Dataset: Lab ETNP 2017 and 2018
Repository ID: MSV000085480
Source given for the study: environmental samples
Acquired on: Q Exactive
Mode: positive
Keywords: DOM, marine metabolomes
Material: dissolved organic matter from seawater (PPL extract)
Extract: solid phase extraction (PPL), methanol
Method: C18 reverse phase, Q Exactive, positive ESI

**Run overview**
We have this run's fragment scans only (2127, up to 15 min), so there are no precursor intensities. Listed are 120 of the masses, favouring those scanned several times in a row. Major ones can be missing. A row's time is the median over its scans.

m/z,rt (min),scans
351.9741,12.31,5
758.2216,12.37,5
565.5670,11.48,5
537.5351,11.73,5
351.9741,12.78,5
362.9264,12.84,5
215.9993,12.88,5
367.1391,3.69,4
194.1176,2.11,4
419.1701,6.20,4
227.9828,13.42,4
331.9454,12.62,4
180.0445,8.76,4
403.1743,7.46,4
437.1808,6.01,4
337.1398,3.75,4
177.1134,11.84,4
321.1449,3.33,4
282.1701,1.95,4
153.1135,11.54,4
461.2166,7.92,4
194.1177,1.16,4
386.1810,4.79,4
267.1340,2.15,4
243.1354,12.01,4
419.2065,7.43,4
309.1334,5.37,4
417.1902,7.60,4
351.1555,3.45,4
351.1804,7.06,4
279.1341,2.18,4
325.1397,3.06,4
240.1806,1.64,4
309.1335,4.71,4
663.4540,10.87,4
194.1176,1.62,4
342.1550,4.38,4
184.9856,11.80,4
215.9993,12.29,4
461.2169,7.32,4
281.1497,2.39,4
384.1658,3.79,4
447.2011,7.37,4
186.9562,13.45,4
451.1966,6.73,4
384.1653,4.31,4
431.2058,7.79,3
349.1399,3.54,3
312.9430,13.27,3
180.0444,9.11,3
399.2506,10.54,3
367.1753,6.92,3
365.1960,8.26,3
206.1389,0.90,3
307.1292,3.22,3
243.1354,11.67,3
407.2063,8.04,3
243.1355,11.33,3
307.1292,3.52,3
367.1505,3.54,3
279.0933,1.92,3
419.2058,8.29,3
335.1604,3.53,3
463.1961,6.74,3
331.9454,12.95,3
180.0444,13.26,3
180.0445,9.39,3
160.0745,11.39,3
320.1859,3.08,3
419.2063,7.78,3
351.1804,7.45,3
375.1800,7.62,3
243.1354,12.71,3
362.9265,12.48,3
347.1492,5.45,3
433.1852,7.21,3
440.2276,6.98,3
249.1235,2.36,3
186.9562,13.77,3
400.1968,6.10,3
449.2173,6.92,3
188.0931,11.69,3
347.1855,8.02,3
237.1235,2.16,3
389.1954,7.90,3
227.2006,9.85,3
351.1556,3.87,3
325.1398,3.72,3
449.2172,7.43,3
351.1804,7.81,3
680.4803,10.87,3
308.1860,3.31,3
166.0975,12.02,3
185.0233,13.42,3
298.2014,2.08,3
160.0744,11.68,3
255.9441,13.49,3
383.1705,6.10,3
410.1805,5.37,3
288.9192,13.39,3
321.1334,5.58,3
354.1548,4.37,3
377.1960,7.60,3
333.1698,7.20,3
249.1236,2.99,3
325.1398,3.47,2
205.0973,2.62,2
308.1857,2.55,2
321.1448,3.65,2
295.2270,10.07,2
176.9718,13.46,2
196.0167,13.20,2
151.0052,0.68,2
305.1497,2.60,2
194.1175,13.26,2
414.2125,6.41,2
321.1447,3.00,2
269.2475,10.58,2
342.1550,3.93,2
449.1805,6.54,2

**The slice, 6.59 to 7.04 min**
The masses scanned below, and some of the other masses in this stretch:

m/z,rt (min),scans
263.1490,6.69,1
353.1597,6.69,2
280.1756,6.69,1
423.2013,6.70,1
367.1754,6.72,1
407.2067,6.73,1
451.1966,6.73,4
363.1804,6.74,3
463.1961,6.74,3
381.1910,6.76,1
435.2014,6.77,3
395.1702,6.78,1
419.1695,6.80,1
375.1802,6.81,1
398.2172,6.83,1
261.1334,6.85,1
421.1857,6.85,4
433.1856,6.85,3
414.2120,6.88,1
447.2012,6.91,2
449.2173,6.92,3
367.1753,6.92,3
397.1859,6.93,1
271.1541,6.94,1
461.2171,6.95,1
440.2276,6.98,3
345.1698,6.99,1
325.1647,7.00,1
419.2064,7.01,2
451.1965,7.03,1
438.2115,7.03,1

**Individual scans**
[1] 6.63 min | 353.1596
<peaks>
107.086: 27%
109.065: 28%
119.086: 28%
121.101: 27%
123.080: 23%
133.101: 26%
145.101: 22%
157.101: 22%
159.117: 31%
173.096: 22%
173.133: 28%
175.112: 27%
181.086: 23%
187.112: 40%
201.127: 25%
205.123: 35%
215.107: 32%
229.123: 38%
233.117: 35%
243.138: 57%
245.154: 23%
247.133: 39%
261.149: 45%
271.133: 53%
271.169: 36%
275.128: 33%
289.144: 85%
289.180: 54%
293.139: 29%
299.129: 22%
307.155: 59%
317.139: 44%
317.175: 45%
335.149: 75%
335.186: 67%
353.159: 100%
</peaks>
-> Mass differences fit H2O to 335.149, 2 H2O to 317.139, CH2O2 to 307.155, CH2O2 + H2O to 289.144. Peaks explained: 335.149 C18H23O6+, 307.155 C17H23O5+, 289.144 C17H21O4+, 271.133 C17H19O3+, 261.149 C16H21O3+, 243.138 C16H19O2+. Likely formula C18H24O7 ([M+H]+, ion C18H25O7+).

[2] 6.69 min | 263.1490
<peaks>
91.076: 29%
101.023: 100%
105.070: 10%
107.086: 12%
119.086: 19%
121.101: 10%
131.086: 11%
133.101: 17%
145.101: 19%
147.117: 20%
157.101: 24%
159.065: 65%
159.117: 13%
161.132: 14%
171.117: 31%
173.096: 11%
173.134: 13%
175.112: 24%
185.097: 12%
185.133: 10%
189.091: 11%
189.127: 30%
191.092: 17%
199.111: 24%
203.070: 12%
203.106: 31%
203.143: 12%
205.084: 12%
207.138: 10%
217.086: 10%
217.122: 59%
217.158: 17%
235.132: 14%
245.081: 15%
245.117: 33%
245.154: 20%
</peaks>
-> Fragment formulas: 159.065 C7H11O4+, 101.023 C4H5O3+. Likely formula C12H22O6 ([M+H]+, ion C12H23O6+).

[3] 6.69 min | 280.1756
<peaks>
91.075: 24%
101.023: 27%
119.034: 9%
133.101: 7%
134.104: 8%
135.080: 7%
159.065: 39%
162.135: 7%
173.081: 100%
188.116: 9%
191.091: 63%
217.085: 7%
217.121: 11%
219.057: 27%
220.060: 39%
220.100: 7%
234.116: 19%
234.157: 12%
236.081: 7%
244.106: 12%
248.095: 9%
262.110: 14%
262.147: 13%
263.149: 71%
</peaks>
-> Elutes with scan 2, and the two masses fit one molecule, C12H22O6, as [M+H]+ there and [M+NH4]+ here. That would make the ion C12H26NO6+.

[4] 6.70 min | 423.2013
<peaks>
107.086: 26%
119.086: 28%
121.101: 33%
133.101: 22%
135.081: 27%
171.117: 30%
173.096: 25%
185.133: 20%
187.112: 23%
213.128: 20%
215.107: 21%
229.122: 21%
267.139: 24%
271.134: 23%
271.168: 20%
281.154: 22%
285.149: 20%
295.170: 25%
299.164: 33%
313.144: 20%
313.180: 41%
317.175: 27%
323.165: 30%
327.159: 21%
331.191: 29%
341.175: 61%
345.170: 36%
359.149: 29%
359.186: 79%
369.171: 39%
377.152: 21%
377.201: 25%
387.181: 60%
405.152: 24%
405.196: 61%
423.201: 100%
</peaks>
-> Mass differences fit 2 H2O to 387.181, 3 H2O to 369.171, CH2O2 + H2O to 359.186. Fragment formulas: 387.181 C22H27O6+, 359.186 C21H27O5+, 341.175 C21H25O4+. Tentative composition C22H31O8+.

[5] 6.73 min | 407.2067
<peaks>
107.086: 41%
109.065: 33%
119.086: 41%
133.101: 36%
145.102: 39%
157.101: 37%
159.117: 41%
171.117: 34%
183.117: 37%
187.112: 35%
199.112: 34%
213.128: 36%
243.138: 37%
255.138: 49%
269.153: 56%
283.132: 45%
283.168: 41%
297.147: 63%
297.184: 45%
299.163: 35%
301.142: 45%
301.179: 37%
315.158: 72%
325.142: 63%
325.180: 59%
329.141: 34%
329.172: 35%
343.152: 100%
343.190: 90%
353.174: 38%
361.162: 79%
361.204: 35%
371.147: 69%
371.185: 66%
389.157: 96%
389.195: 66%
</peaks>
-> Mass differences fit H2O to 389.195, 2 H2O to 371.185, 3 H2O to 353.174, CH2O2 + H2O to 343.190. Likely formula C22H30O7 ([M+H]+, ion C22H31O7+). A better scan would help confirm this.

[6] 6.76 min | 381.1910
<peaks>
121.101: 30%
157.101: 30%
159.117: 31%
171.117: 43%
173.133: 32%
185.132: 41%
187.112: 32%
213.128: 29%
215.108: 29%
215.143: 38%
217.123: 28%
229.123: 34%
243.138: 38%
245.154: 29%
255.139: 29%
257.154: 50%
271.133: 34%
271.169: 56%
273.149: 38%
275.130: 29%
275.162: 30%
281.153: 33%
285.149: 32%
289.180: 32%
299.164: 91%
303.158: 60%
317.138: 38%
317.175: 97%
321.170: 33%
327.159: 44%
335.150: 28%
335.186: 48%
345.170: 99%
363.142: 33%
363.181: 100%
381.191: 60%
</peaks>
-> Fragments: 363.181 C20H27O6+, 345.170 C20H25O5+. Likely formula C20H28O7 ([M+H]+, ion C20H29O7+).

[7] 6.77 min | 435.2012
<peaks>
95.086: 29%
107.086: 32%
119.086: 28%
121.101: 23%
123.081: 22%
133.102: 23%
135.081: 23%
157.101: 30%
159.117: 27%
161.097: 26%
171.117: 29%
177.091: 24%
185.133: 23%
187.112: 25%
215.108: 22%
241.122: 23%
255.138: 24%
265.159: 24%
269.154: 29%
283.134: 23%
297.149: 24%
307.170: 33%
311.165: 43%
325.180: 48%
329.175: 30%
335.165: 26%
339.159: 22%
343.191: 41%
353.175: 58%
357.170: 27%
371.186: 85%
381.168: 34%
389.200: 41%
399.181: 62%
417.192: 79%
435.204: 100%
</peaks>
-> Peaks explained: 417.192 C23H29O7+, 399.181 C23H27O6+, 371.186 C22H27O5+. The ion is C23H31O8+.

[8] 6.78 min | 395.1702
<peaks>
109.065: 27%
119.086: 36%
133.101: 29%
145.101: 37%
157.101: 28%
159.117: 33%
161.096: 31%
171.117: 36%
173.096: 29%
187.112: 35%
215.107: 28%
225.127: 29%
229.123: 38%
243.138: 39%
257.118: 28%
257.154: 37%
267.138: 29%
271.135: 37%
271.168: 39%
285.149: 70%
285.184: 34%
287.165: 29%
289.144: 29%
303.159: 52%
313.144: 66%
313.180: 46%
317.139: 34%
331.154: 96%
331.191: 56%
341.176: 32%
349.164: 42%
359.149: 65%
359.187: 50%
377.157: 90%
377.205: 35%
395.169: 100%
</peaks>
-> Mass differences fit 2 H2O to 359.149, CH2O2 to 349.164, CH2O2 + H2O to 331.154, C6H12O6 to 215.107. Peaks explained: 331.154 C19H23O5+, 313.144 C19H21O4+, 285.149 C18H21O3+. Likely formula C20H26O8 ([M+H]+, ion C20H27O8+).

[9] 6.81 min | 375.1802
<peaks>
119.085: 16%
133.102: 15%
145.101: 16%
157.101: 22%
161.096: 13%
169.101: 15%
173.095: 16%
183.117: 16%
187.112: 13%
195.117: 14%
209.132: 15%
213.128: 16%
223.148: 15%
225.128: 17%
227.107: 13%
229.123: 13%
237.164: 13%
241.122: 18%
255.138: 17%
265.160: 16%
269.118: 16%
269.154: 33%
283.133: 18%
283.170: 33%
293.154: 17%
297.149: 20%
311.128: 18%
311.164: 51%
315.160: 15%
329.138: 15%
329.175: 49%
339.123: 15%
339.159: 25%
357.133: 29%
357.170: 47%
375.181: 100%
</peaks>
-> Peaks explained: 357.170 C21H25O5+, 339.159 C21H23O4+, 329.175 C20H25O4+, 311.164 C20H23O3+, 283.170 C19H23O2+, 269.154 C18H21O2+. The ion is C21H27O6+.

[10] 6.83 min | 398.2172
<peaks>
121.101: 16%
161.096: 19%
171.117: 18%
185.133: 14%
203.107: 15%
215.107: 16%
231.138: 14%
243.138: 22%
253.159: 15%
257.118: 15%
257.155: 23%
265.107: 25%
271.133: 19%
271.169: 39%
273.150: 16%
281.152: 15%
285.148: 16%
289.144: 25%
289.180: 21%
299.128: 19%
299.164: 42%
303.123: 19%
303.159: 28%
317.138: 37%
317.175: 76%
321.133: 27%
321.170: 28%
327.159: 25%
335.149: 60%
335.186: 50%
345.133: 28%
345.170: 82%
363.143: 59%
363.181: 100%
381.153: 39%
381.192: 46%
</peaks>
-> Appears at about the same time as scan 6, and the two masses fit one molecule, C20H28O7, as [M+H]+ there and [M+NH4]+ here. That would make the ion C20H32NO7+.

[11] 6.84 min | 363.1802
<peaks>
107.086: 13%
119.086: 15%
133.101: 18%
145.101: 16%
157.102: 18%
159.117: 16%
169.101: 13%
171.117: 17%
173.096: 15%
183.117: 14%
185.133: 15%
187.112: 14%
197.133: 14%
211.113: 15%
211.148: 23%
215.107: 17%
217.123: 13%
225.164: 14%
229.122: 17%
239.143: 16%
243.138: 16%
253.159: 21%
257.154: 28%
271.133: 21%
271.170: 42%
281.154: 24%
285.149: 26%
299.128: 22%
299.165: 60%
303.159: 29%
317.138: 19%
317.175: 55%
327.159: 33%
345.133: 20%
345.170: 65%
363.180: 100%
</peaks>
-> Assigned ions: 345.170 C20H25O5+, 317.175 C19H25O4+, 299.165 C19H23O3+. The ion is C20H27O6+.

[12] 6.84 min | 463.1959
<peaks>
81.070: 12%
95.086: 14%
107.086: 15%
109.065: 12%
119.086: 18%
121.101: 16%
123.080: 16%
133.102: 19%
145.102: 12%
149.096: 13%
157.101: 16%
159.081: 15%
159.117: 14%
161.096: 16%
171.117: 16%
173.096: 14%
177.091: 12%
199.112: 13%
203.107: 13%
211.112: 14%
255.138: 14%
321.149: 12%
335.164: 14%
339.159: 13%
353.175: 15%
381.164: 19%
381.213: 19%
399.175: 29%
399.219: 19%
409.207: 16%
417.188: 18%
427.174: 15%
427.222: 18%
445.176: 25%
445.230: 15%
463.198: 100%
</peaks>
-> Fragment formulas: 133.102 C10H13+, 119.086 C9H11+. Tentative composition C24H31O9+.

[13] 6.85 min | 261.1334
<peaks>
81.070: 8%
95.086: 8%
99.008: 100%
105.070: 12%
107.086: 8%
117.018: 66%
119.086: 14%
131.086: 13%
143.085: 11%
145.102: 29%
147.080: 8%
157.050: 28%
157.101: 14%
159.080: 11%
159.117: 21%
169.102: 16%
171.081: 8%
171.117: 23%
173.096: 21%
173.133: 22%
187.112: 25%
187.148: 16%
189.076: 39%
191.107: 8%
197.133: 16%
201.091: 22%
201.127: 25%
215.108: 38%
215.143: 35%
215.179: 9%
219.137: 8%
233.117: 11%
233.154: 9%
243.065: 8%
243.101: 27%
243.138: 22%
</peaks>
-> The ion is C12H21O6+. A better scan would help confirm this.

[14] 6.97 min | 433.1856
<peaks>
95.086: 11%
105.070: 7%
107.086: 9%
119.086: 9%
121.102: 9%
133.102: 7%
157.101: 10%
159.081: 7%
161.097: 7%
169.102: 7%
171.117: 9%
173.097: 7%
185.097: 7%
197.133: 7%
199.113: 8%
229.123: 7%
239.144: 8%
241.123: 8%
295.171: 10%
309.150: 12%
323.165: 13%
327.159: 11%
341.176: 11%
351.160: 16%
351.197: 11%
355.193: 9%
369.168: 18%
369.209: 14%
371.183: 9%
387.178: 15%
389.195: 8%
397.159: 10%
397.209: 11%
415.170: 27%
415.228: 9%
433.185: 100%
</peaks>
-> Mass differences fit CO2 to 389.195. Assigned ions: 351.160 C22H23O4+, 323.165 C21H23O3+. Likely formula C23H28O8 ([M+H]+, ion C23H29O8+).

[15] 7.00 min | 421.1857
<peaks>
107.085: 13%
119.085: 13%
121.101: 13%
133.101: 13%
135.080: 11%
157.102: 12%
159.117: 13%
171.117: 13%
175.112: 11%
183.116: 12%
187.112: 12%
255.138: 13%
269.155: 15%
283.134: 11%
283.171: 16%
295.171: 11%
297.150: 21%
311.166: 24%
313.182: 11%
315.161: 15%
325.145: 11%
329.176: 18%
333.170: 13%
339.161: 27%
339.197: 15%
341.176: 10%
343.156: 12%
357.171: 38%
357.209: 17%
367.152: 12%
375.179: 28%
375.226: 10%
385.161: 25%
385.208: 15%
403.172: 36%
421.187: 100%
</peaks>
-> Fragment formulas: 375.179 C21H27O6+, 329.176 C20H25O4+, 159.117 C12H15+. Likely formula C22H28O8 ([M+H]+, ion C22H29O8+).

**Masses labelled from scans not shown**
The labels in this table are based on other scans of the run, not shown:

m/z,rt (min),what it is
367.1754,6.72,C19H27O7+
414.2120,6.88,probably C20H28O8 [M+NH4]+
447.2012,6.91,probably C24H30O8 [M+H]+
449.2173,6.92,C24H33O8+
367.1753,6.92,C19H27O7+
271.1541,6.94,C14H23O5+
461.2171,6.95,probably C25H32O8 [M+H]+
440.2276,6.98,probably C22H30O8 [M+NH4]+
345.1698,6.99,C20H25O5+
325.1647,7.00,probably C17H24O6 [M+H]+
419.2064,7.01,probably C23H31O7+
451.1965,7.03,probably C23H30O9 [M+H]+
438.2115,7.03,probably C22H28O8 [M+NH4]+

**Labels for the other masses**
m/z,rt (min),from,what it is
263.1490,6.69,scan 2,probably C12H22O6 [M+H]+
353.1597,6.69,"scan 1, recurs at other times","probably C18H24O7 [M+H]+ (perhaps background, or a peak's tail)"
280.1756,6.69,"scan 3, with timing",probably [M+NH4]+ of the molecule that gives 263.1490 (C12H22O6)
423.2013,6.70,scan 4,tentatively C22H31O8+
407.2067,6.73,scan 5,probably C22H30O7 [M+H]+
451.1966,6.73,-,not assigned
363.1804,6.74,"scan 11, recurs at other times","C20H27O6+ (perhaps background, or a peak's tail)"
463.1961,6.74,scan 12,tentatively C24H31O9+
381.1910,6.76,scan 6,probably C20H28O7 [M+H]+
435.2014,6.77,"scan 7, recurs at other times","C23H31O8+ (perhaps background, or a peak's tail)"
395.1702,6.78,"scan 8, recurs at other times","probably C20H26O8 [M+H]+ (perhaps background, or a peak's tail)"
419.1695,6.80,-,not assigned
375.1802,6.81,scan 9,C21H27O6+
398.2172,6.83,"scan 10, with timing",probably [M+NH4]+ of the molecule that gives 381.1910 (C20H28O7)
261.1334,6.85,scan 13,probably C12H21O6+
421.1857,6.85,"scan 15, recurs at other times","probably C22H28O8 [M+H]+ (perhaps background, or a peak's tail)"
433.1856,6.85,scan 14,probably C23H28O8 [M+H]+
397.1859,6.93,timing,probably [M+H]+ of the molecule that gives 414.2120 (C20H28O8)

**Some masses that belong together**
- At 6.69 min, 2 masses probably come from one molecule, C12H22O6: 263.1490 [M+H]+ and 280.1756 [M+NH4]+.
- At 6.76 min, 2 masses probably come from one molecule, C20H28O7: 381.1910 [M+H]+ and 398.2172 [M+NH4]+.
- At 6.88 min, 2 masses probably come from one molecule, C20H28O8: 414.2120 [M+NH4]+ and 397.1859 [M+H]+.